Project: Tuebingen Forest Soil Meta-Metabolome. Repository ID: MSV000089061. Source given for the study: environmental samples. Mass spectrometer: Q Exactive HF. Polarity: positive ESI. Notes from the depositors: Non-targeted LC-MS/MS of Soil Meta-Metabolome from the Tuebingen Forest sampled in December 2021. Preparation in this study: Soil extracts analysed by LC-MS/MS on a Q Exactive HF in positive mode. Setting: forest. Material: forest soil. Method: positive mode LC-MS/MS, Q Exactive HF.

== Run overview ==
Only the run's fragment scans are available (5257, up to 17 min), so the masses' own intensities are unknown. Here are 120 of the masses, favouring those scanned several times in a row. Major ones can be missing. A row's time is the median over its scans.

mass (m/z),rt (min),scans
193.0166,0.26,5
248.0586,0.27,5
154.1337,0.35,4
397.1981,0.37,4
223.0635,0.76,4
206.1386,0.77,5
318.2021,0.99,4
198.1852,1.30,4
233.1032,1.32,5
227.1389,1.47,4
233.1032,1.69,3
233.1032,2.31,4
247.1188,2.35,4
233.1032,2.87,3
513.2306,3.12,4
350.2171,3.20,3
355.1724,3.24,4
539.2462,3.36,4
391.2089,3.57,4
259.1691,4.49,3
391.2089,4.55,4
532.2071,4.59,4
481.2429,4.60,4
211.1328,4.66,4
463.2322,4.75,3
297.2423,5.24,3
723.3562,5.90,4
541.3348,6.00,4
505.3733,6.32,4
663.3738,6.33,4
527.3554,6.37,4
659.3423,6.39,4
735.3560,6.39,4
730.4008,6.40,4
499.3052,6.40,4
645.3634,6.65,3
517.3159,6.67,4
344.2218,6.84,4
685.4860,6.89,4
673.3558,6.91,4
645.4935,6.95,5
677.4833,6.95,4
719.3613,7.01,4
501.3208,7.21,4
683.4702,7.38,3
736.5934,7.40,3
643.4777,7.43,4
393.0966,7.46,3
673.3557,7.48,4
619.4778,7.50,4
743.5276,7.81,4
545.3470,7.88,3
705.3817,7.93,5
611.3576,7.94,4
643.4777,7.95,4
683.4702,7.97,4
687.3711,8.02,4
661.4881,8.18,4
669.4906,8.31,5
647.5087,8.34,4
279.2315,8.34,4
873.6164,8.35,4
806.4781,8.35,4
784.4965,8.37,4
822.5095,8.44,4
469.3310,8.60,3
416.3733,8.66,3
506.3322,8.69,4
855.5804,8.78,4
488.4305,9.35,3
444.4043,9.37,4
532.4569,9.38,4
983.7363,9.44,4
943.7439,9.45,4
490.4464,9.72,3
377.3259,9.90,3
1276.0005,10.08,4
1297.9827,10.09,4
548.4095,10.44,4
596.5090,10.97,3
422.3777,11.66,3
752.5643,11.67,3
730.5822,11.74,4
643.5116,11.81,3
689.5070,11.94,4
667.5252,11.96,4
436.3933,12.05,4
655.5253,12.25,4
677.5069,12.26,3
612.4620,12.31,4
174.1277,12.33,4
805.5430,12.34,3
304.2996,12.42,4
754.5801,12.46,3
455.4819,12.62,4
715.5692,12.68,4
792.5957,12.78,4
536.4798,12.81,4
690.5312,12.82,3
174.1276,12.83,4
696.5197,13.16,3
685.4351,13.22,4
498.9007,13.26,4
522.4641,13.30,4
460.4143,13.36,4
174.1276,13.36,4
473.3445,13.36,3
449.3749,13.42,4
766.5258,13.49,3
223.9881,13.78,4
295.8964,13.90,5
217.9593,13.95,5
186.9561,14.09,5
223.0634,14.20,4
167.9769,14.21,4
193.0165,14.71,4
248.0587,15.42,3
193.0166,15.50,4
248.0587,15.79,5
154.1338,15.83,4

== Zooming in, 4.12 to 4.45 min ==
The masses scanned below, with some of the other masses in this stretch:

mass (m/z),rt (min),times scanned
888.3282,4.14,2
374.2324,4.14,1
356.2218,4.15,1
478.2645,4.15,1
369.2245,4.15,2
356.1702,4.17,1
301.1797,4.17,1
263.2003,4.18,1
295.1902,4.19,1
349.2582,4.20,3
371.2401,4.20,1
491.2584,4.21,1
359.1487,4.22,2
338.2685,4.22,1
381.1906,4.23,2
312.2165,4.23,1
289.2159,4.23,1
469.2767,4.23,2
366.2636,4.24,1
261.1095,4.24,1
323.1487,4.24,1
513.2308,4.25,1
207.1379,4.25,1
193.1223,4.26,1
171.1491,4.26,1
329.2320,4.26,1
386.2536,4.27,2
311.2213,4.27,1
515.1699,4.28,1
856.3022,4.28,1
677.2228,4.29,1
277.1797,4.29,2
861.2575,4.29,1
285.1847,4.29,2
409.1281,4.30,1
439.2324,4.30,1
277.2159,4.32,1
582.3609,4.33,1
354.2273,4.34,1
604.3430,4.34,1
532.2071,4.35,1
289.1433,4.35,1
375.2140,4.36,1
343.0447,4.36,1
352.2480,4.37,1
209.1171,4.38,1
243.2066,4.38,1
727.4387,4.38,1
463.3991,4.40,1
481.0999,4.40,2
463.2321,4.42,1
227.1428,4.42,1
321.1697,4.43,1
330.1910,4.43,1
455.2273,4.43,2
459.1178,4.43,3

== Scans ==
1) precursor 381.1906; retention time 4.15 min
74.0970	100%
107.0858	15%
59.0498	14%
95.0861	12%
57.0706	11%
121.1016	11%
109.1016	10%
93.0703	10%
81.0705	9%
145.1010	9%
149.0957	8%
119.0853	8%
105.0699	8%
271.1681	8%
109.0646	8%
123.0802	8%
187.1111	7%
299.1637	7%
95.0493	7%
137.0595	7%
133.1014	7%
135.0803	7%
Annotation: C20H29O7+; most likely C20H28O7 as [M+H]+. No structure assigned. Much of the strong signal is not assigned to this ion.

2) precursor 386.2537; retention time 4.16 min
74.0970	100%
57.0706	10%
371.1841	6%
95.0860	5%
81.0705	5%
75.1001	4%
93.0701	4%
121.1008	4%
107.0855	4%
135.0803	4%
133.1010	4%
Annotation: Ion formula C20H36NO6+; adduct and structure open. Confidence 0.92.
Peaks:
57.0706 C4H9+
81.0705 C6H9+
93.0701 C7H9+
95.0860 C7H11+
107.0855 C8H11+
135.0803 C9H11O+

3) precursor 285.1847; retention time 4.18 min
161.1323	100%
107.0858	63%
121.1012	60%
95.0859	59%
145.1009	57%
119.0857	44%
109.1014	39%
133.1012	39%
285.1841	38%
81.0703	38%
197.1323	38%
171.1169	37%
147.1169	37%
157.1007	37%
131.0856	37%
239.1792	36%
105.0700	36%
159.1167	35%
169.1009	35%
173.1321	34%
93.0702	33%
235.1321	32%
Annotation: Ion formula C19H25O2+; adduct and structure open. Confidence 1.00.
Peaks:
81.0703 C6H9+
93.0702 C7H9+
95.0859 C7H11+
105.0700 C8H9+
107.0858 C8H11+
109.1014 C8H13+
119.0857 C9H11+
157.1007 C12H13+
161.1323 C12H17+
169.1009 C13H13+
171.1169 C13H15+
173.1321 C13H17+
197.1323 C15H17+ (loss of C4H8O2)
239.1792 C18H23+ (loss of CH2O2)
285.1841 C19H25O2+ precursor

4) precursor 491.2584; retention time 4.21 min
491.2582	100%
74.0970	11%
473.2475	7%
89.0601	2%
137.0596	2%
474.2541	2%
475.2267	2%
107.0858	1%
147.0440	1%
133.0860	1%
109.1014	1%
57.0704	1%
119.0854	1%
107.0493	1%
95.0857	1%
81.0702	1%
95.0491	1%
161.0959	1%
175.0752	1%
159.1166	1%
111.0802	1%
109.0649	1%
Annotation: [M+Na]+ of C21H36N6O6; best candidate, uncertain: O=C(O)CCCCCNc1nc(NCCCCCC(=O)O)nc(NCCCCCC(=O)O)n1. Another ion of the same compound would help confirm this. Confidence 0.69.
Peaks:
57.0704 C4H9+
74.0970 C4H12N+
81.0702 C6H9+
95.0491 C6H7O+
95.0857 C7H11+
107.0493 C7H7O+
107.0858 C8H11+
109.0649 C7H9O+
109.1014 C8H13+
111.0802 C7H11O+
119.0854 C9H11+
137.0596 C8H9O2+
147.0440 C9H7O2+
161.0959 C11H13O+
175.0752 C11H11O2+
473.2475 C21H34N6NaO5+ (loss of H2O)
475.2267 C20H32N6NaO6+ (loss of CH4)
491.2582 C21H36N6NaO6+ precursor

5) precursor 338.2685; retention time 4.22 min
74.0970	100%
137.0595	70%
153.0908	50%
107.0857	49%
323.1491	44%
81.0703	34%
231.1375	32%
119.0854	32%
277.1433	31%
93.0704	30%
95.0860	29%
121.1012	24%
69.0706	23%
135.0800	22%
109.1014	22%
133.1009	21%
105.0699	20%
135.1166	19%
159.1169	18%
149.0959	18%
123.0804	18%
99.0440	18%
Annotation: Ion formula C20H36NO3+; adduct and structure open. Confidence 1.00.
Peaks:
69.0706 C5H9+
81.0703 C6H9+
93.0704 C7H9+
95.0860 C7H11+
99.0440 C5H7O2+
105.0699 C8H9+
107.0857 C8H11+
109.1014 C8H13+
119.0854 C9H11+
123.0804 C8H11O+
135.0800 C9H11O+
137.0595 C8H9O2+
149.0959 C10H13O+
153.0908 C9H13O2+

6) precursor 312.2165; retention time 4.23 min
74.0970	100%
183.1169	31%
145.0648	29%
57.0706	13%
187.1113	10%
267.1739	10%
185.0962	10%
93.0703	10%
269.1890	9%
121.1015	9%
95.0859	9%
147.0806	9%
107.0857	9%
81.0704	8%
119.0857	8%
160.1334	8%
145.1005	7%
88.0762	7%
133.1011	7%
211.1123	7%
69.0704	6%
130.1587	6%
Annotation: Ion formula C17H30NO4+; adduct and structure open. Confidence 0.97.
Peaks:
57.0706 C4H9+
69.0704 C5H9+
81.0704 C6H9+
93.0703 C7H9+
95.0859 C7H11+
107.0857 C8H11+
119.0857 C9H11+
145.0648 C10H9O+
147.0806 C10H11O+
160.1334 C8H18NO2+
183.1169 C14H15+

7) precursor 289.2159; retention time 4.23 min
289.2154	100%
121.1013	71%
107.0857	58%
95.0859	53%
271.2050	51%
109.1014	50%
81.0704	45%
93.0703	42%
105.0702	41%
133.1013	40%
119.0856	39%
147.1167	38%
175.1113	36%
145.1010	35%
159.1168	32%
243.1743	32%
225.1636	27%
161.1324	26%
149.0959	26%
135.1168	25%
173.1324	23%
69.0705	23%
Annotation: Ion formula C19H29O2+; adduct and structure open. Confidence 1.00.
Peaks:
69.0705 C5H9+
81.0704 C6H9+
93.0703 C7H9+
95.0859 C7H11+
105.0702 C8H9+
107.0857 C8H11+
109.1014 C8H13+
119.0856 C9H11+
149.0959 C10H13O+
161.1324 C12H17+
173.1324 C13H17+
175.1113 C12H15O+
225.1636 C17H21+
243.1743 C17H23O+ (loss of C2H6O)
271.2050 C19H27O+ (loss of H2O)
289.2154 C19H29O2+ precursor

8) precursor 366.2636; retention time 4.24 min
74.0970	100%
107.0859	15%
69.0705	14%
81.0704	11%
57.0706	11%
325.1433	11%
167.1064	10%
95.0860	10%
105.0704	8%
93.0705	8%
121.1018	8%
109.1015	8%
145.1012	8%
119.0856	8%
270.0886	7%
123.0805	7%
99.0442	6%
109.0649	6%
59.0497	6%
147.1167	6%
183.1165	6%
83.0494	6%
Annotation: Ion formula C21H36NO4+; adduct and structure open. Confidence 0.99.
Peaks:
57.0706 C4H9+
59.0497 C3H7O+
69.0705 C5H9+
81.0704 C6H9+
83.0494 C5H7O+
93.0705 C7H9+
95.0860 C7H11+
99.0442 C5H7O2+
105.0704 C8H9+
107.0859 C8H11+
109.0649 C7H9O+
109.1015 C8H13+
119.0856 C9H11+
123.0805 C8H11O+
167.1064 C10H15O2+
183.1165 C14H15+

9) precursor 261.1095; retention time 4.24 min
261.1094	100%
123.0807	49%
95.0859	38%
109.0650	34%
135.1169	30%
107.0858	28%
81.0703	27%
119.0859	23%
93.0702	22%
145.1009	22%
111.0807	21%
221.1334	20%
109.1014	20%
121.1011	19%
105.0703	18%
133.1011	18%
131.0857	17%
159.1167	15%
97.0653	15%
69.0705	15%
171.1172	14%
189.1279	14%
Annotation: Best ion formula, uncertain: C13H18NaO4+. Another ion of the same compound would help confirm this. Confidence 0.63.
Peaks:
69.0705 C5H9+
81.0703 C6H9+
93.0702 C7H9+
95.0859 C7H11+
97.0653 C6H9O+
105.0703 C8H9+
107.0858 C8H11+
109.0650 C7H9O+
109.1014 C8H13+
111.0807 C7H11O+
119.0859 C9H11+
123.0807 C8H11O+
261.1094 C13H18NaO4+ precursor

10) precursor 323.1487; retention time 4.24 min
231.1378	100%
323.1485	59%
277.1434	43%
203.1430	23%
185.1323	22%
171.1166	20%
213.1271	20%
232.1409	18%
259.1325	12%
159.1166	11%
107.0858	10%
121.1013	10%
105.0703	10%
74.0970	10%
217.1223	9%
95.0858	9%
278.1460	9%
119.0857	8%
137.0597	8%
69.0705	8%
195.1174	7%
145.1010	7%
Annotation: Ion formula C17H23O6+; adduct and structure open. Confidence 0.94.
Peaks:
69.0705 C5H9+
95.0858 C7H11+
105.0703 C8H9+
107.0858 C8H11+
119.0857 C9H11+
137.0597 C8H9O2+
171.1166 C13H15+
185.1323 C14H17+
195.1174 C15H15+
203.1430 C14H19O+
213.1271 C15H17O+
217.1223 C14H17O2+
231.1378 C15H19O2+ (loss of C2H4O4)
259.1325 C16H19O3+ (loss of CH2O2 + H2O)
277.1434 C16H21O4+ (loss of CH2O2)
323.1485 C17H23O6+ precursor

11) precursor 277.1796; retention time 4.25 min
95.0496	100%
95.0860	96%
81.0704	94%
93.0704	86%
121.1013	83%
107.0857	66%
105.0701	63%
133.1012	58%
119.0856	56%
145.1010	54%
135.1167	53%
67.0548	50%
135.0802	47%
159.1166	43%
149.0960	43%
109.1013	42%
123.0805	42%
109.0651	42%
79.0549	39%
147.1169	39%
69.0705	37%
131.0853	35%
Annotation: Ion formula C17H25O3+; adduct and structure open. Confidence 0.99.
Peaks:
67.0548 C5H7+
69.0705 C5H9+
79.0549 C6H7+
81.0704 C6H9+
93.0704 C7H9+
95.0496 C6H7O+
95.0860 C7H11+
105.0701 C8H9+
107.0857 C8H11+
109.0651 C7H9O+
109.1013 C8H13+
119.0856 C9H11+
123.0805 C8H11O+
135.0802 C9H11O+
149.0960 C10H13O+

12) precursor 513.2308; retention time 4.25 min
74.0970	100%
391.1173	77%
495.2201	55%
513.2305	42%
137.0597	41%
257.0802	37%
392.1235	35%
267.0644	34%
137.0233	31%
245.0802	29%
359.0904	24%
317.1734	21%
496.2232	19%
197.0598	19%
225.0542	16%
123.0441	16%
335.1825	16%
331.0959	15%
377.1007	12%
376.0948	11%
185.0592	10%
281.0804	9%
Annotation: Neutral losses: H2O to 495.2201. By mass alone: 123.0441 C7H7O2+, 74.0970 C4H12N+. Formula: undetermined. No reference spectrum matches.

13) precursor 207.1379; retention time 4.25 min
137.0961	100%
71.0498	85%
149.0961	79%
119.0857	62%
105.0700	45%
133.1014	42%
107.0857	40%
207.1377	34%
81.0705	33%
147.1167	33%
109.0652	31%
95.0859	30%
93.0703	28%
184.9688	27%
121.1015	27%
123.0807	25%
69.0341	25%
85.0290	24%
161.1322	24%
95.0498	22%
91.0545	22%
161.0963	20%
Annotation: Ion formula C13H19O2+; adduct and structure open. Confidence 0.99.
Peaks:
69.0341 C4H5O+
71.0498 C4H7O+
81.0705 C6H9+
85.0290 C4H5O2+
91.0545 C7H7+
93.0703 C7H9+
95.0498 C6H7O+
95.0859 C7H11+
105.0700 C8H9+
107.0857 C8H11+
109.0652 C7H9O+ (loss of C6H10O)
119.0857 C9H11+ (loss of C4H8O2)
123.0807 C8H11O+ (loss of C5H8O)
137.0961 C9H13O+ (loss of C4H6O)
149.0961 C10H13O+ (loss of C3H6O)
161.0963 C11H13O+ (loss of C2H6O)
161.1322 C12H17+ (loss of CH2O2)
207.1377 C13H19O2+ precursor
Candidates for C13H18O2 [M+H]+, with the chance of each:
4-Oxo-b-ionone, CC(=O)C=CC1=C(C)C(=O)CCC1(C)C, p=11%
3,5,5-trimethyl-4-(3-oxobutylidene)cyclohex-2-en-1-one, CC(=O)CC=C1C(C)=CC(=O)CC1(C)C, p=3%
something else, p=86%

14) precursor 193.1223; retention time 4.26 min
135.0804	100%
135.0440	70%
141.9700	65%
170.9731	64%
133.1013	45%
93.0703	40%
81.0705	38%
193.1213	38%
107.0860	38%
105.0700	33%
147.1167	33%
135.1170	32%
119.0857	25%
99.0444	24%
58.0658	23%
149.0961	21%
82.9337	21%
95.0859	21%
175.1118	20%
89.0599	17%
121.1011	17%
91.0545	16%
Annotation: C12H17O2+; most likely C12H16O2 as [M+H]+. No structure assigned. Confidence 0.82.
Peaks:
81.0705 C6H9+
91.0545 C7H7+
93.0703 C7H9+
95.0859 C7H11+ (loss of C5H6O2)
99.0444 C5H7O2+ (loss of C7H10)
105.0700 C8H9+ (loss of C4H8O2)
107.0860 C8H11+ (loss of C4H6O2)
119.0857 C9H11+ (loss of C3H6O2)
135.0440 C8H7O2+ (loss of C4H10)
135.0804 C9H11O+ (loss of C3H6O)
149.0961 C10H13O+ (loss of C2H4O)
175.1118 C12H15O+ (loss of H2O)
193.1213 C12H17O2+ precursor

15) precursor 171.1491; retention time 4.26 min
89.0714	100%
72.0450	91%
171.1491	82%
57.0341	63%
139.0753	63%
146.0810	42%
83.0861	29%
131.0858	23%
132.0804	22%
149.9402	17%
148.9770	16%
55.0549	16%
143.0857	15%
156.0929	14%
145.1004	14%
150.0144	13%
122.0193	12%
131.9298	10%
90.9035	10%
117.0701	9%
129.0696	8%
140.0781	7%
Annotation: C9H19N2O+; most likely C9H18N2O as [M+H]+. No structure assigned. Confidence 0.91.
Peaks:
55.0549 C4H7+
57.0341 C3H5O+
72.0450 C3H6NO+ (loss of C6H13N)
83.0861 C6H11+ (loss of C3H8N2O)
89.0714 C3H9N2O+ (loss of C6H10)
171.1491 C9H19N2O+ precursor

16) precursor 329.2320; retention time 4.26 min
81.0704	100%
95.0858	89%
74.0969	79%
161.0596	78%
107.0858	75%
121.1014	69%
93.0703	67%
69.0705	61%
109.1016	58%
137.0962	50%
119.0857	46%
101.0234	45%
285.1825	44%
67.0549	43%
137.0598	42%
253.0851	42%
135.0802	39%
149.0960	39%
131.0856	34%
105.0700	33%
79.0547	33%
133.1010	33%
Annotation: Ion formula C18H33O5+; adduct and structure open. Confidence 0.90.
Peaks:
67.0549 C5H7+
69.0705 C5H9+
79.0547 C6H7+
81.0704 C6H9+
93.0703 C7H9+
95.0858 C7H11+
101.0234 C4H5O3+
105.0700 C8H9+
107.0858 C8H11+
109.1016 C8H13+
119.0857 C9H11+
135.0802 C9H11O+
137.0598 C8H9O2+
137.0962 C9H13O+
149.0960 C10H13O+
161.0596 C10H9O2+

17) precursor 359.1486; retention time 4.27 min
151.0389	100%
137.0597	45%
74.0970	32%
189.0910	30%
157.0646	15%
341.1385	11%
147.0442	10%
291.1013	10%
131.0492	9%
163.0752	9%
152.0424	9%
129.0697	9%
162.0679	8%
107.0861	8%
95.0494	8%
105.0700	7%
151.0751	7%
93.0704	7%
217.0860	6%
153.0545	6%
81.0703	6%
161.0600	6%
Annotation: C20H23O6+; most likely C20H22O6 as [M+H]+. No structure assigned. Confidence 0.89.
Peaks:
81.0703 C6H9+
93.0704 C7H9+
95.0494 C6H7O+
105.0700 C8H9+
107.0861 C8H11+
129.0697 C10H9+
131.0492 C9H7O+
137.0597 C8H9O2+
147.0442 C9H7O2+
151.0389 C8H7O3+
151.0751 C9H11O2+
153.0545 C8H9O3+
157.0646 C11H9O+
161.0600 C10H9O2+
163.0752 C10H11O2+
189.0910 C12H13O2+
217.0860 C13H13O3+
291.1013 C19H15O3+
341.1385 C20H21O5+ (loss of H2O)
Candidates for C20H22O6 [M+H]+, with the chance of each:
COc1cc(C(=O)C2COC(c3ccc(O)c(OC)c3)C2C)ccc1O, p=4%
COc1cc(CC2COCC2C(=O)c2ccc(O)c(OC)c2)ccc1O, p=4%
pinoresinol, COc1cc(C2OCC3C(c4ccc(O)c(OC)c4)OCC23)ccc1O, p=3%
something else, p=89%

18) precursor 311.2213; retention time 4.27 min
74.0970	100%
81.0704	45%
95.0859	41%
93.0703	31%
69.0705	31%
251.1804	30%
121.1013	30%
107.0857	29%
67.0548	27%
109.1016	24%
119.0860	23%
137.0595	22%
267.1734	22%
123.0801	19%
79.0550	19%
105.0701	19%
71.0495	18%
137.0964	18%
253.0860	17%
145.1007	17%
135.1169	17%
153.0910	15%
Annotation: C18H31O4+; most likely C18H30O4 as [M+H]+. No structure assigned. Confidence 0.72.
Peaks:
67.0548 C5H7+
69.0705 C5H9+
71.0495 C4H7O+
79.0550 C6H7+
81.0704 C6H9+
93.0703 C7H9+
95.0859 C7H11+
105.0701 C8H9+
107.0857 C8H11+
109.1016 C8H13+
119.0860 C9H11+
123.0801 C8H11O+
137.0595 C8H9O2+
137.0964 C9H13O+
153.0910 C9H13O2+
Candidates for C18H30O4 [M+H]+, with the chance of each:
Sterebin A, CC(=O)C=CC1C(C)(O)C(O)C(O)C2C(C)(C)CCCC21C, p=27%
something else, p=73%

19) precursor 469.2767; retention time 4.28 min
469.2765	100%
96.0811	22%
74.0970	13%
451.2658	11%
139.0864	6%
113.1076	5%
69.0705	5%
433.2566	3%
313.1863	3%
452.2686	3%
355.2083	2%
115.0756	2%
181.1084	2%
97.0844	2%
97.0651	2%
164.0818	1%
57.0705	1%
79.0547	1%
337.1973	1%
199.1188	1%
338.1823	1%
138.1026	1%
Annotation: Appears at about the same time as scan 4, and the two masses fit one molecule, C21H36N6O6, as [M+Na]+ there and [M+H]+ here. So this ion is probably C21H37N6O6+.
Peaks:
57.0705 C4H9+
69.0705 C5H9+
74.0970 C4H12N+
79.0547 C6H7+
96.0811 C6H10N+
97.0651 C6H9O+
113.1076 C6H13N2+
115.0756 C6H11O2+
138.1026 C7H12N3+
139.0864 C7H11N2O+
164.0818 C8H10N3O+
181.1084 C8H13N4O+
199.1188 C8H15N4O2+
338.1823 C15H24N5O4+
355.2083 C15H27N6O4+
433.2566 C21H33N6O4+ (loss of 2 H2O)
451.2658 C21H35N6O5+ (loss of H2O)
469.2765 C21H37N6O6+ precursor
Candidates for C21H36N6O6 [M+H]+, with the chance of each:
O=C(O)CCCCCNc1nc(NCCCCCC(=O)O)nc(NCCCCCC(=O)O)n1, p=43%
something else, p=57%

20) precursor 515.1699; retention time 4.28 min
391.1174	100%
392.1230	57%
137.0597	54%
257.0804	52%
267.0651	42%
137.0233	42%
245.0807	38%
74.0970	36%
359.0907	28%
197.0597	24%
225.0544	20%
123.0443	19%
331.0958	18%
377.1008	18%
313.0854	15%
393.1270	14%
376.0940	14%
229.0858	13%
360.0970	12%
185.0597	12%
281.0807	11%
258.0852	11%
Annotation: C30H27O8+; most likely C30H26O8 as [M+H]+. No structure assigned. Confidence 0.95.
Peaks:
123.0443 C7H7O2+
137.0233 C7H5O3+
137.0597 C8H9O2+
185.0597 C12H9O2+
197.0597 C13H9O2+
225.0544 C14H9O3+
229.0858 C14H13O3+
245.0807 C14H13O4+
257.0804 C15H13O4+
267.0651 C16H11O4+
281.0807 C17H13O4+
313.0854 C21H13O3+
359.0907 C22H15O5+
376.0940 C22H16O6+•
391.1174 C23H19O6+

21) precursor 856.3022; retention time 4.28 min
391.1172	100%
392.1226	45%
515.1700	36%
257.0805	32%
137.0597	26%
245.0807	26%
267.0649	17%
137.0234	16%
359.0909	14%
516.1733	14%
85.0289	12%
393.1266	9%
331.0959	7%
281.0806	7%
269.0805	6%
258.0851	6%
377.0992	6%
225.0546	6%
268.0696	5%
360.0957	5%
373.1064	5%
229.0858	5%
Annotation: Best ion formula, uncertain: C42H50NO18+. Confidence 0.51.
Peaks:
85.0289 C4H5O2+
137.0234 C7H5O3+
137.0597 C8H9O2+
225.0546 C14H9O3+
229.0858 C14H13O3+
245.0807 C14H13O4+
257.0805 C15H13O4+
267.0649 C16H11O4+
269.0805 C16H13O4+
281.0806 C17H13O4+
331.0959 C21H15O4+
359.0909 C22H15O5+
373.1064 C23H17O5+
391.1172 C23H19O6+
515.1700 C30H27O8+

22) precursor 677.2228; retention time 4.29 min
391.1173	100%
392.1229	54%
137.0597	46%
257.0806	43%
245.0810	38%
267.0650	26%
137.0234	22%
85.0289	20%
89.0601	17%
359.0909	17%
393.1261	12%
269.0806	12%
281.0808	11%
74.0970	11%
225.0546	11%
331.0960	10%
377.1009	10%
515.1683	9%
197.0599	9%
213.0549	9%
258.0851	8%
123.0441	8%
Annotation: C36H37O13+; most likely C36H36O13 as [M+H]+. No structure assigned. Confidence 0.90.
Peaks:
85.0289 C4H5O2+
89.0601 C4H9O2+
123.0441 C7H7O2+
137.0234 C7H5O3+
137.0597 C8H9O2+
197.0599 C13H9O2+
213.0549 C13H9O3+
225.0546 C14H9O3+
245.0810 C14H13O4+
257.0806 C15H13O4+
267.0650 C16H11O4+
269.0806 C16H13O4+
281.0808 C17H13O4+
331.0960 C21H15O4+
359.0909 C22H15O5+
391.1173 C23H19O6+

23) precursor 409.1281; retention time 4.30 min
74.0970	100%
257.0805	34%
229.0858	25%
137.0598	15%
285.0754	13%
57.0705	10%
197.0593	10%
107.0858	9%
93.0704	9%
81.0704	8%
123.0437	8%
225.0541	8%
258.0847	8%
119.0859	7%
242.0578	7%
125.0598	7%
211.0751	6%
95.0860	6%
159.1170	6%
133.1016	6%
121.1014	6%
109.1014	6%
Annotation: By mass alone: 137.0598 C8H9O2+, 125.0598 C7H9O2+, 123.0437 C7H7O2+, 119.0859 C9H11+, 109.1014 C8H13+, 107.0858 C8H11+, 95.0860 C7H11+, 93.0704 C7H9+, 81.0704 C6H9+, 74.0970 C4H12N+. Formula: undetermined. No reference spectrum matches.

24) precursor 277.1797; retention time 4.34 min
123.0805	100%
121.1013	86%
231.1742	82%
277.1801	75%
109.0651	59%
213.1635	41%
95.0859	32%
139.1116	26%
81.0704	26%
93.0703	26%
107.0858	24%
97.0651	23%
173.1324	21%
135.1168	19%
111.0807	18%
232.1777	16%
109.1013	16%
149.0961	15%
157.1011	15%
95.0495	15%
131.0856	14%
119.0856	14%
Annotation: Level 3: related to the [M+H-H2O]+ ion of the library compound, C=C1CCC2C(C)(C(=O)O)CCCC2(C)C1CCC(=CCO)CO, with -C3H6 (-42.0470 Da). 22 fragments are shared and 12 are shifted. That gives C17H25O3+. The link is tentative.
Peaks:
81.0704 C6H9+
93.0703 C7H9+
95.0859 C7H11+
97.0651 C6H9O+
107.0858 C8H11+
109.0651 C7H9O+
109.1013 C8H13+
119.0856 C9H11+
123.0805 C8H11O+
149.0961 C10H13O+
157.1011 C12H13+
173.1324 C13H17+
213.1635 C16H21+ (loss of CH2O2 + H2O)
231.1742 C16H23O+ (loss of CH2O2)
277.1801 C17H25O3+ precursor

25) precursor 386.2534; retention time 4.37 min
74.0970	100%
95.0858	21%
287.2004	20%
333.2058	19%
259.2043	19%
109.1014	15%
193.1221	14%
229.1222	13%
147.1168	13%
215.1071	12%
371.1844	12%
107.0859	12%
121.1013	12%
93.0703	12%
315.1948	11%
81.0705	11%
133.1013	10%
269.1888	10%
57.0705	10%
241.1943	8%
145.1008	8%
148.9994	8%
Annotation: Ion formula C20H36NO6+; adduct and structure open. Confidence 0.99.
Peaks:
57.0705 C4H9+
81.0705 C6H9+
93.0703 C7H9+
95.0858 C7H11+
107.0859 C8H11+
109.1014 C8H13+
193.1221 C12H17O2+
241.1943 C18H25+
287.2004 C19H27O2+
315.1948 C20H27O3+
333.2058 C20H29O4+ (loss of 2 H2O + NH3)

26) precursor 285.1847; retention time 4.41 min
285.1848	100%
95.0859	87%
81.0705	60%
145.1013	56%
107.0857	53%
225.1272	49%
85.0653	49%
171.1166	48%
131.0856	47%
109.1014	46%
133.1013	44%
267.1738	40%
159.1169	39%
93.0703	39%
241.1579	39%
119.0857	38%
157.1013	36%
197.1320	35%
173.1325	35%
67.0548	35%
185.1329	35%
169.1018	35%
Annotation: Ion formula C19H25O2+; adduct and structure open. Confidence 1.00.
Peaks:
67.0548 C5H7+
81.0705 C6H9+
85.0653 C5H9O+
93.0703 C7H9+
95.0859 C7H11+
107.0857 C8H11+
109.1014 C8H13+
119.0857 C9H11+
157.1013 C12H13+
169.1018 C13H13+
171.1166 C13H15+
173.1325 C13H17+
185.1329 C14H17+
197.1320 C15H17+ (loss of C4H8O2)
225.1272 C16H17O+ (loss of C3H8O)
267.1738 C19H23O+ (loss of H2O)
285.1848 C19H25O2+ precursor

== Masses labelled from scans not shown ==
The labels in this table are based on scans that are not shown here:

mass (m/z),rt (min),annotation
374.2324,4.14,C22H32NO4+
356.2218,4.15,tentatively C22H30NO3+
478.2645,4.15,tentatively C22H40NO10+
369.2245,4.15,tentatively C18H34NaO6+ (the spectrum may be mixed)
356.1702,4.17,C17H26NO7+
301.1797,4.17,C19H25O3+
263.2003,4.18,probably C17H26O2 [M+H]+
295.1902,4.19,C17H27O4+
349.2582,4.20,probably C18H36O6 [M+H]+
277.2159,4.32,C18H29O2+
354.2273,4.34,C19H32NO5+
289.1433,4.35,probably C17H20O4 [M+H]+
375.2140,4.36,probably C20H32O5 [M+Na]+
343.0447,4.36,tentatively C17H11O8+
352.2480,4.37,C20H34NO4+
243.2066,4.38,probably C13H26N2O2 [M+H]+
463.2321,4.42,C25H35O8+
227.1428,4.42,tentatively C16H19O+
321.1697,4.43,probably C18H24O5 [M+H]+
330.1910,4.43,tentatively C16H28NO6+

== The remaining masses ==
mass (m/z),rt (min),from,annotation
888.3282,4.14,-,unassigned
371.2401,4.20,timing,probably [M+Na]+ of the molecule that gives 349.2582 (C18H36O6)
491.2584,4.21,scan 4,"tentatively O=C(O)CCCCCNc1nc(NCCCCCC(=O)O)nc(NCCCCCC(=O)O)n1, C21H36N6O6 [M+Na]+, usually a lab contaminant"
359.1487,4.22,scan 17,probably C20H22O6 [M+H]+
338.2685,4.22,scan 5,C20H36NO3+
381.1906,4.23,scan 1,probably C20H28O7 [M+H]+ (the spectrum may be mixed)
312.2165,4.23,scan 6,C17H30NO4+
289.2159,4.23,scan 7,C19H29O2+
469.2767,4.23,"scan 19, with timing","probably [M+H]+ of the molecule that gives 491.2584 (C21H36N6O6), usually a lab contaminant"
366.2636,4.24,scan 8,C21H36NO4+
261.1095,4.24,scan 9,tentatively C13H18NaO4+
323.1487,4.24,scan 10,C17H23O6+
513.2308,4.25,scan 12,unassigned
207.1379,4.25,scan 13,C13H19O2+
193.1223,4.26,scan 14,probably C12H16O2 [M+H]+
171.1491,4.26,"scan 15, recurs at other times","probably C9H18N2O [M+H]+ (perhaps background, or a peak's tail)"
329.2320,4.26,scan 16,C18H33O5+
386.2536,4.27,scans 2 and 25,C20H36NO6+
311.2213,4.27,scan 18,probably C18H30O4 [M+H]+
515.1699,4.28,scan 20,probably C30H26O8 [M+H]+
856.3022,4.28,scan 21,tentatively C42H50NO18+
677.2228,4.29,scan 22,probably C36H36O13 [M+H]+
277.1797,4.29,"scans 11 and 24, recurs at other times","C17H25O3+ (perhaps background, or a peak's tail)"
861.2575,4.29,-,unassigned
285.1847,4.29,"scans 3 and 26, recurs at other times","C19H25O2+ (perhaps background, or a peak's tail)"
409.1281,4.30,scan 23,unassigned
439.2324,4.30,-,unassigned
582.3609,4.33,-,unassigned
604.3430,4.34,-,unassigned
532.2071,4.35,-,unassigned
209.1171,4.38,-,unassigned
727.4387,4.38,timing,probably [2M+Na]+ of the molecule that gives 375.2140 (C20H32O5)
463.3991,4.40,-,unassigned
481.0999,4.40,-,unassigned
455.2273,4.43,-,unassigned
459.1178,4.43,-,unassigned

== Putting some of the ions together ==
- At 4.20 min, 2 masses probably come from one molecule, C18H36O6: 349.2582 [M+H]+ and 371.2401 [M+Na]+.
- At 4.21 min, 2 masses probably come from one molecule, tentatively O=C(O)CCCCCNc1nc(NCCCCCC(=O)O)nc(NCCCCCC(=O)O)n1 (C21H36N6O6), usually a lab contaminant: 491.2584 [M+Na]+ and 469.2767 [M+H]+.
- At 4.36 min, 2 masses probably come from one molecule, C20H32O5: 375.2140 [M+Na]+ and 727.4387 [2M+Na]+.